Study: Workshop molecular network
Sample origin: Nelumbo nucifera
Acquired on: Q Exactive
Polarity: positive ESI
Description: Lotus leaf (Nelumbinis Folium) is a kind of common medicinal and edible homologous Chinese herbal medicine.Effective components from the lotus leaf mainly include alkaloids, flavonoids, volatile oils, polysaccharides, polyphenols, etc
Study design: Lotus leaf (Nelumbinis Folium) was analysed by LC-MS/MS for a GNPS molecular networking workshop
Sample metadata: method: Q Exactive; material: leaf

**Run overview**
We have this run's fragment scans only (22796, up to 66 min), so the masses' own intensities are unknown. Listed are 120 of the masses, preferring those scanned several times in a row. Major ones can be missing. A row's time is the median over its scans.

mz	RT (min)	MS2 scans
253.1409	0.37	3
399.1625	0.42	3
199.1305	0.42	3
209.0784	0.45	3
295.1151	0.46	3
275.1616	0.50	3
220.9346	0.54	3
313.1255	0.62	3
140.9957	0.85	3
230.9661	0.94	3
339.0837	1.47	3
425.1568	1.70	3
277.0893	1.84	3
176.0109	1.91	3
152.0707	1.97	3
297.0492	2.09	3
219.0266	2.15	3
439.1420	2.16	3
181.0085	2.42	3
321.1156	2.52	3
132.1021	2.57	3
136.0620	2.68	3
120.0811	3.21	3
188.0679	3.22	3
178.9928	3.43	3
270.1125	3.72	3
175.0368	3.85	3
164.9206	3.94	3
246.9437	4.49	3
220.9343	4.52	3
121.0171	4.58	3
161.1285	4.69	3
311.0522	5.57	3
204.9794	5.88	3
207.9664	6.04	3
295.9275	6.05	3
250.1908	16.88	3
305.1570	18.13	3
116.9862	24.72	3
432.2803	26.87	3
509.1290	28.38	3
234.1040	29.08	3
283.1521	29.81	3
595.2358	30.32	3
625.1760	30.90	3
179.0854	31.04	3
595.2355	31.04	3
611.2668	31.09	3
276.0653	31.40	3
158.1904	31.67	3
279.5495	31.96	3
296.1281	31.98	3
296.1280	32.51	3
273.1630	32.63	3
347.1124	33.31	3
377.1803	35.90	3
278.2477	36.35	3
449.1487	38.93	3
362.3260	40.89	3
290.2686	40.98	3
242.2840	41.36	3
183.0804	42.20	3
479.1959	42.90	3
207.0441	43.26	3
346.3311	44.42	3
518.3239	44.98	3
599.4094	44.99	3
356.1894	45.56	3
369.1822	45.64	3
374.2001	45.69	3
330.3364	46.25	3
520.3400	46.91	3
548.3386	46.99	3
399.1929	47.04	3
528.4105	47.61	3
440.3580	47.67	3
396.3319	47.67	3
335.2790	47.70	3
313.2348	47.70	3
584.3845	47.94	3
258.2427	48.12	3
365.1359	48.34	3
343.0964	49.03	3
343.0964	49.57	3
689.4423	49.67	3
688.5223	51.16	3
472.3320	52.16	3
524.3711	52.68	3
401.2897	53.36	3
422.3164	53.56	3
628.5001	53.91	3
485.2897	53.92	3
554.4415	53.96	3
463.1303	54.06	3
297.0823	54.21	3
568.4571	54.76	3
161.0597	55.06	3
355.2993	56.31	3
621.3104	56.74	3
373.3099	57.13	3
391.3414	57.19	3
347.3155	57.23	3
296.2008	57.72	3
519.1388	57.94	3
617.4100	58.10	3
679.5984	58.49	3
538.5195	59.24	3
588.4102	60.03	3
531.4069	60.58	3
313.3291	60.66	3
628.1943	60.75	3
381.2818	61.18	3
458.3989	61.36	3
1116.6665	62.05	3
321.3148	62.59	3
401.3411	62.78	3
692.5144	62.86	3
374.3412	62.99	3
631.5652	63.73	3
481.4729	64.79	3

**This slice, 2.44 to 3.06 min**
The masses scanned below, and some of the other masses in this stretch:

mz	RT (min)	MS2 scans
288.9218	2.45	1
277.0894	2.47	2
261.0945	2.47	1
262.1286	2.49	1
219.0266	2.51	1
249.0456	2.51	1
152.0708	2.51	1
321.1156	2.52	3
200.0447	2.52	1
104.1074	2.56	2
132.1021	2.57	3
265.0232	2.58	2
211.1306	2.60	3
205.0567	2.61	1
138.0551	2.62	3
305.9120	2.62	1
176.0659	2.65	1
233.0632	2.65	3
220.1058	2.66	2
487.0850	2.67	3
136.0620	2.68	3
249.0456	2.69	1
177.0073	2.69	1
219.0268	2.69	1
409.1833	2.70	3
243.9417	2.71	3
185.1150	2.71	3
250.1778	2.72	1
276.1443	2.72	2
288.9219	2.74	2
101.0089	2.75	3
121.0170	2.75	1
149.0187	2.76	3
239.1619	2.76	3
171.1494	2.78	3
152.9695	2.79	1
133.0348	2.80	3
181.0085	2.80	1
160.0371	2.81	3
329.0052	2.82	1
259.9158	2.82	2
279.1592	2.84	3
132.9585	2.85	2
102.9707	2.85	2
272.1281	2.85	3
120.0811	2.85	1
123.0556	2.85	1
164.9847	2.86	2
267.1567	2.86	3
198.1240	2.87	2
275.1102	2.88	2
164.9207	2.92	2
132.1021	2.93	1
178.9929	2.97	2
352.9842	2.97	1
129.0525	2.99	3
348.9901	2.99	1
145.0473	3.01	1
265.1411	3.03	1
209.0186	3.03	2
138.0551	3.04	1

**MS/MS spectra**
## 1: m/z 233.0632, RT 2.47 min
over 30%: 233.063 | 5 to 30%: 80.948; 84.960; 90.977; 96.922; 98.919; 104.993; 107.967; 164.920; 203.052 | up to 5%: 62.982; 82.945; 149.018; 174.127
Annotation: Ion formula probably C7H14NaO7+. The call may need more than this one scan.

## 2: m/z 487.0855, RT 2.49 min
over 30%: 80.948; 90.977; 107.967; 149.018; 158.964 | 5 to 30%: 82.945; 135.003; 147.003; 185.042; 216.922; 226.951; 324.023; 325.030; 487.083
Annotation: Reads as inorganic or metal-containing ion.

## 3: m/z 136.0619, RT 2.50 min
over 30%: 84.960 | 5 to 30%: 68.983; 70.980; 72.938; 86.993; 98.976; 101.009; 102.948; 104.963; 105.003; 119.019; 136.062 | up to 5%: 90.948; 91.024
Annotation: Ion formula probably C5H6N5+. The call may need more than this one scan. Much of the strong signal is not assigned to this ion.

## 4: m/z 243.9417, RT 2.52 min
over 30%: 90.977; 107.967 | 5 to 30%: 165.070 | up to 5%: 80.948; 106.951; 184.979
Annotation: Reads as inorganic or metal-containing ion.

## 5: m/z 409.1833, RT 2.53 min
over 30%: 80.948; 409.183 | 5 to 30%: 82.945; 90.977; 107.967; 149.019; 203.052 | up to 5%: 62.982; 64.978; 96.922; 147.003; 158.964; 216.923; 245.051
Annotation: C19H30NaO8+; most likely C19H30O8 as [M+Na]+. No structure assigned.

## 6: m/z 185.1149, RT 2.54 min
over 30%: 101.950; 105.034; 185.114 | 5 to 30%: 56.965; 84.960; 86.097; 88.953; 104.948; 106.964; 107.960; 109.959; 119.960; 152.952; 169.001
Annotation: Unknown.

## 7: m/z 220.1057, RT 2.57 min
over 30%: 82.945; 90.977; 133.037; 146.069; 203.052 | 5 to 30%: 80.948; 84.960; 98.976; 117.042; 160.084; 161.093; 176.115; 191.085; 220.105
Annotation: Ion formula probably C9H15N3NaO2+. The call may need more than this one scan. Much of the strong signal is not assigned to this ion.

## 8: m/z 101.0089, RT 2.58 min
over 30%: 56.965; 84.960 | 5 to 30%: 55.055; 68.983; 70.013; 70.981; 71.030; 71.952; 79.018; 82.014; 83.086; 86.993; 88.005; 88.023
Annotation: Mass differences fit CH4O to 68.983.

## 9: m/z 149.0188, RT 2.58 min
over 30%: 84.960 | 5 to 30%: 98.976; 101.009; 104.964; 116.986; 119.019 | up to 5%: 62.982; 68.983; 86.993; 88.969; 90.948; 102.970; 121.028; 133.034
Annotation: Reads as inorganic or metal-containing ion.

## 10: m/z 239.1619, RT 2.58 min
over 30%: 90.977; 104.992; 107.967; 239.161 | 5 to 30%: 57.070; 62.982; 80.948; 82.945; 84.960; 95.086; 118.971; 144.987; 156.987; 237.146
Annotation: Low-mass fragments fit 57.070 C4H9+.

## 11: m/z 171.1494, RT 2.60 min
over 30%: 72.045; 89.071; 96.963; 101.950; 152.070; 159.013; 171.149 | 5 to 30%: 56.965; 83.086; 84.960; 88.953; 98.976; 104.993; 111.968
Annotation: Ion formula probably C9H19N2O+. The call may need more than this one scan. Much of the strong signal is not assigned to this ion.

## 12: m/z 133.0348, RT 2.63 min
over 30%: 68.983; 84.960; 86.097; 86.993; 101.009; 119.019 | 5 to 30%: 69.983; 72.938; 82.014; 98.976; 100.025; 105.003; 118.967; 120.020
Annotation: Reads as magnesium adduct ion (MgC3H9O4+).

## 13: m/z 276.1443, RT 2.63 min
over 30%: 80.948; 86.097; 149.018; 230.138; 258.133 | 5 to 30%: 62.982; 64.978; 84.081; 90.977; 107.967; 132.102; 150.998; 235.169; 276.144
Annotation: Ion formula probably C12H22NO6+.

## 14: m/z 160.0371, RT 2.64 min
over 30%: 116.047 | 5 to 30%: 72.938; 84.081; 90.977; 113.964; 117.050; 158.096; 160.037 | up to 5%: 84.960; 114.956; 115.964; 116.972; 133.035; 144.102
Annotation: Mass differences fit CO2 to 116.047.

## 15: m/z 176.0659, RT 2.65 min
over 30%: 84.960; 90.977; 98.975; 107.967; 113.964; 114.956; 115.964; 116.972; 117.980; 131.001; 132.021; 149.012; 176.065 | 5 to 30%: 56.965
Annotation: Unknown.

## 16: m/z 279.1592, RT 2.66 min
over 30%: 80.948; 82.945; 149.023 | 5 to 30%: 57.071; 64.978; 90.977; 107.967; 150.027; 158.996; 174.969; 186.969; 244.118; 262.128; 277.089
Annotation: C16H23O4+; most likely C16H22O4 as [M+H]+. No structure assigned. Much of the strong signal is not assigned to this ion.

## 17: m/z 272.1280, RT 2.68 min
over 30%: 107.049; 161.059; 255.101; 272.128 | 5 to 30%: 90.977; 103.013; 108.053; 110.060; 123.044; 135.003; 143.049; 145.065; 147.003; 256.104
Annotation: Tentative: Higenamine (C16H17NO3, [M+H]+), Oc1ccc(CC2NCCc3cc(O)c(O)cc32)cc1, or a close isomer. (Organoheterocyclic compounds / Isoquinolines and derivatives).
Peaks:
272.128 = precursor
255.101 = C16H15O3+ loss of NH3
161.059 = C10H9O2+ loss of C6H9NO
145.065 = C10H9O+ loss of C6H9NO2
143.049 = C10H7O+ loss of C6H11NO2
123.044 = C7H7O2+ loss of C9H11NO
107.049 = C7H7O+ loss of C9H11NO2

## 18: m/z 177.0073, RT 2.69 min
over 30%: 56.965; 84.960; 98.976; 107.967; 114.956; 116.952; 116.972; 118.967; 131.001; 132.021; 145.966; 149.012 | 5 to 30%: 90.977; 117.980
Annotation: Reads as inorganic or metal-containing ion.

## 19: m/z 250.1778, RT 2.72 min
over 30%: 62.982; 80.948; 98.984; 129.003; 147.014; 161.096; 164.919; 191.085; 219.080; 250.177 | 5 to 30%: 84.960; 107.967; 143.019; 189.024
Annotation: Not annotated.

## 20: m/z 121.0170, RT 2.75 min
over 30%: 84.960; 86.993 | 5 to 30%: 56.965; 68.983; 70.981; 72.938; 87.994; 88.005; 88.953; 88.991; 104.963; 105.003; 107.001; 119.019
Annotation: Reads as inorganic or metal-containing ion.

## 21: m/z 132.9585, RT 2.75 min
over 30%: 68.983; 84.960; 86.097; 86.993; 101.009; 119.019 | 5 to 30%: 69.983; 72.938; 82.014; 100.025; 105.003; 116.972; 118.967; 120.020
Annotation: Mass differences fit C2H4O2 to 72.938.

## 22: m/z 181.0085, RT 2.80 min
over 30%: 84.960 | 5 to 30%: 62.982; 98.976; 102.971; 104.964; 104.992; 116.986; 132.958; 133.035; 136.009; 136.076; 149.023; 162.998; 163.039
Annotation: Mass differences fit H2O to 162.998.

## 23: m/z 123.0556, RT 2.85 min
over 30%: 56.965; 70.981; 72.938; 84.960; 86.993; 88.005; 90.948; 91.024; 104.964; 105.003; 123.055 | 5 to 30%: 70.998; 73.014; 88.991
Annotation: Ion formula probably C6H7N2O+. The call may need more than this one scan. Much of the strong signal is not assigned to this ion.

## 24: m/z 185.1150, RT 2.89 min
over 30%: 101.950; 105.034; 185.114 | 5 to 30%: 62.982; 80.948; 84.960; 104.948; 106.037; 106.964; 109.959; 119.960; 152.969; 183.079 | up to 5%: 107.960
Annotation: Unknown.

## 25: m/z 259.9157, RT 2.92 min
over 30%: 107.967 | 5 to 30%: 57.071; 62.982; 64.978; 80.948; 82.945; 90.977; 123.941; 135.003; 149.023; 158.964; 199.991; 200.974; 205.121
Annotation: Reads as inorganic or metal-containing ion.

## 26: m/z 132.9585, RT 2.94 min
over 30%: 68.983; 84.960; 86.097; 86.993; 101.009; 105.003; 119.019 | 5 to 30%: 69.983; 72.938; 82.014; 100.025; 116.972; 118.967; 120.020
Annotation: Mass differences fit C2H4O2 to 72.938.

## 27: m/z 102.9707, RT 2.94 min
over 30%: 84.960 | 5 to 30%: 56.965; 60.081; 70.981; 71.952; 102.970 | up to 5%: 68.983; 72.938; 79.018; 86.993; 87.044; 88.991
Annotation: Reads as inorganic or metal-containing ion.

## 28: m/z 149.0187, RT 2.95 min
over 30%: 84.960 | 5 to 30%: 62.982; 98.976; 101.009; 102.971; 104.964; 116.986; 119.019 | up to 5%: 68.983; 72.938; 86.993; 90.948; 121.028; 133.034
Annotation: Reads as inorganic or metal-containing ion.

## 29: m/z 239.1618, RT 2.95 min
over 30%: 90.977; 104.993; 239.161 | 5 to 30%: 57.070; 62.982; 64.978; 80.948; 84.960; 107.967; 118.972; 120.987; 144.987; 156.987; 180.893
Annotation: Not annotated.

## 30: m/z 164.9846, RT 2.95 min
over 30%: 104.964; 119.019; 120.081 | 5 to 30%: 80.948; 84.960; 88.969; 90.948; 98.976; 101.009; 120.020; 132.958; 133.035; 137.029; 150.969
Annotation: Mass differences fit CH4O to 132.958, C2H4O2 to 104.964.

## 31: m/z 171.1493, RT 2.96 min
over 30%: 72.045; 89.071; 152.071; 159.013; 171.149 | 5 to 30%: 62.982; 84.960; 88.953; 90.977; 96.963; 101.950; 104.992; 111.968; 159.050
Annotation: C9H19N2O+; most likely C9H18N2O as [M+H]+. No structure assigned.

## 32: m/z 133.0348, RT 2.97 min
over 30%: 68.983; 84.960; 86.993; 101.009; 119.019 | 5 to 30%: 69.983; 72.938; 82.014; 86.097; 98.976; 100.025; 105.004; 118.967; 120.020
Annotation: Reads as magnesium adduct ion (MgC3H9O4+).

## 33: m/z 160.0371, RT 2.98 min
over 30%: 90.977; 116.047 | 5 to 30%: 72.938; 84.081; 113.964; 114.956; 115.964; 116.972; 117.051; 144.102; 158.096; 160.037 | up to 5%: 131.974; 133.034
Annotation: Mass differences fit CO2 to 116.047.

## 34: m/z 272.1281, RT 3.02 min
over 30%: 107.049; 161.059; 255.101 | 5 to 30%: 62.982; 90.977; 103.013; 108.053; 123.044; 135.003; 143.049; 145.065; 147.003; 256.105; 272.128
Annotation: Composition C16H18NO3+; not identified further. Class: Isoquinolines and derivatives.
Peaks:
272.128 = precursor
255.101 = C16H15O3+ loss of NH3
161.059 = C10H9O2+ loss of C6H9NO
145.065 = C10H9O+ loss of C6H9NO2
143.049 = C10H7O+ loss of C6H11NO2
123.044 = C7H7O2+ loss of C9H11NO
107.049 = C7H7O+ loss of C9H11NO2

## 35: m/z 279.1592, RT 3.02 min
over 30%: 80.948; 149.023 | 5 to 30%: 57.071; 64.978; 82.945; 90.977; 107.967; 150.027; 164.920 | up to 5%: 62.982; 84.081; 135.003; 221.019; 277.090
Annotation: C16H23O4+; most likely C16H22O4 as [M+H]+. No structure assigned. Much of the strong signal is not assigned to this ion.

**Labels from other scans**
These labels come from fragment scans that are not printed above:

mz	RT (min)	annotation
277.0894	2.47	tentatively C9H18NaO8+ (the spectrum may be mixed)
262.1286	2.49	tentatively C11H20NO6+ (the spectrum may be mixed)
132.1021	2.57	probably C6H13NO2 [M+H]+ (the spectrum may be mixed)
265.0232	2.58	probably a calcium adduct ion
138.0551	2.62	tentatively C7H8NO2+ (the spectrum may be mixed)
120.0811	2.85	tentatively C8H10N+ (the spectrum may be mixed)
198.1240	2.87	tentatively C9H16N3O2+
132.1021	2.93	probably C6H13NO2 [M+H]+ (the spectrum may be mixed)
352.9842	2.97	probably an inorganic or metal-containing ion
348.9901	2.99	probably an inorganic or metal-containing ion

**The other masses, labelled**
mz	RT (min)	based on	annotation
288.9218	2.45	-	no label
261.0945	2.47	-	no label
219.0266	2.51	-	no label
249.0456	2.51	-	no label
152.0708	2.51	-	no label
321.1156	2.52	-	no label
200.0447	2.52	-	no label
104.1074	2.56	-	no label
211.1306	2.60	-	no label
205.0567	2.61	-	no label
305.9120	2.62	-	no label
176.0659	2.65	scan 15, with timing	probably [M+2Na-H]+ of the molecule that gives 132.1021 (C6H13NO2)
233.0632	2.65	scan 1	tentatively C7H14NaO7+
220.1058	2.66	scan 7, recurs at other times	tentatively C9H15N3NaO2+ (the spectrum may be mixed) (perhaps background, or a peak's tail)
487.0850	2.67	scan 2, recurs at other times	probably an inorganic or metal-containing ion (perhaps background, or a peak's tail)
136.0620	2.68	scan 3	tentatively C5H6N5+ (the spectrum may be mixed)
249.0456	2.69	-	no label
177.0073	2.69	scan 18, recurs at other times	probably an inorganic or metal-containing ion (perhaps background, or a peak's tail)
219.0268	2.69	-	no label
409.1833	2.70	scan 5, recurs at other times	probably C19H30O8 [M+Na]+ (perhaps background, or a peak's tail)
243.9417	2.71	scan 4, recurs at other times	probably an inorganic or metal-containing ion (perhaps background, or a peak's tail)
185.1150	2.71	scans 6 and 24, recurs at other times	no label (perhaps background, or a peak's tail)
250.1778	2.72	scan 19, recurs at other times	no label (perhaps background, or a peak's tail)
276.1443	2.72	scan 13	tentatively C12H22NO6+
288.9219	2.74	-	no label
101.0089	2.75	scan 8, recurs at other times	no label (perhaps background, or a peak's tail)
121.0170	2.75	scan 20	probably an inorganic or metal-containing ion
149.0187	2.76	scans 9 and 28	probably an inorganic or metal-containing ion
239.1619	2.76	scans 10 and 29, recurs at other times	no label (perhaps background, or a peak's tail)
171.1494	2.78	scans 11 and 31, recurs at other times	probably C9H18N2O [M+H]+ (perhaps background, or a peak's tail)
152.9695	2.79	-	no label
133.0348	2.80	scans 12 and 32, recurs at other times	probably a magnesium adduct ion (perhaps background, or a peak's tail)
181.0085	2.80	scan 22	no label
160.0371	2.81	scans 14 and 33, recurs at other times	no label (perhaps background, or a peak's tail)
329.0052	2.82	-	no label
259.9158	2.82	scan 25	probably an inorganic or metal-containing ion
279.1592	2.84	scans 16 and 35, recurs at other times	probably C16H22O4 [M+H]+ (the spectrum may be mixed) (perhaps background, or a peak's tail)
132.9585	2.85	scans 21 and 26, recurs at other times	no label (perhaps background, or a peak's tail)
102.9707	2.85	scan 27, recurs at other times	probably an inorganic or metal-containing ion (perhaps background, or a peak's tail)
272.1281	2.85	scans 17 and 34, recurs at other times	tentatively Higenamine or an isomer, C16H17NO3 [M+H]+ (perhaps background, or a peak's tail)
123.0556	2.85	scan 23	tentatively C6H7N2O+ (the spectrum may be mixed)
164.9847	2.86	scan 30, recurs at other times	no label (perhaps background, or a peak's tail)
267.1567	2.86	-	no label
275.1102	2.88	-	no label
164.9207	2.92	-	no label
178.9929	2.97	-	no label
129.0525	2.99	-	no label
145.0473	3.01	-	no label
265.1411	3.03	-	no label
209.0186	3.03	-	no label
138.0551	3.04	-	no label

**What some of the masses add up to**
- At 2.57 min, 2 masses probably come from one molecule, C6H13NO2: 132.1021 [M+H]+ and 176.0659 [M+2Na-H]+.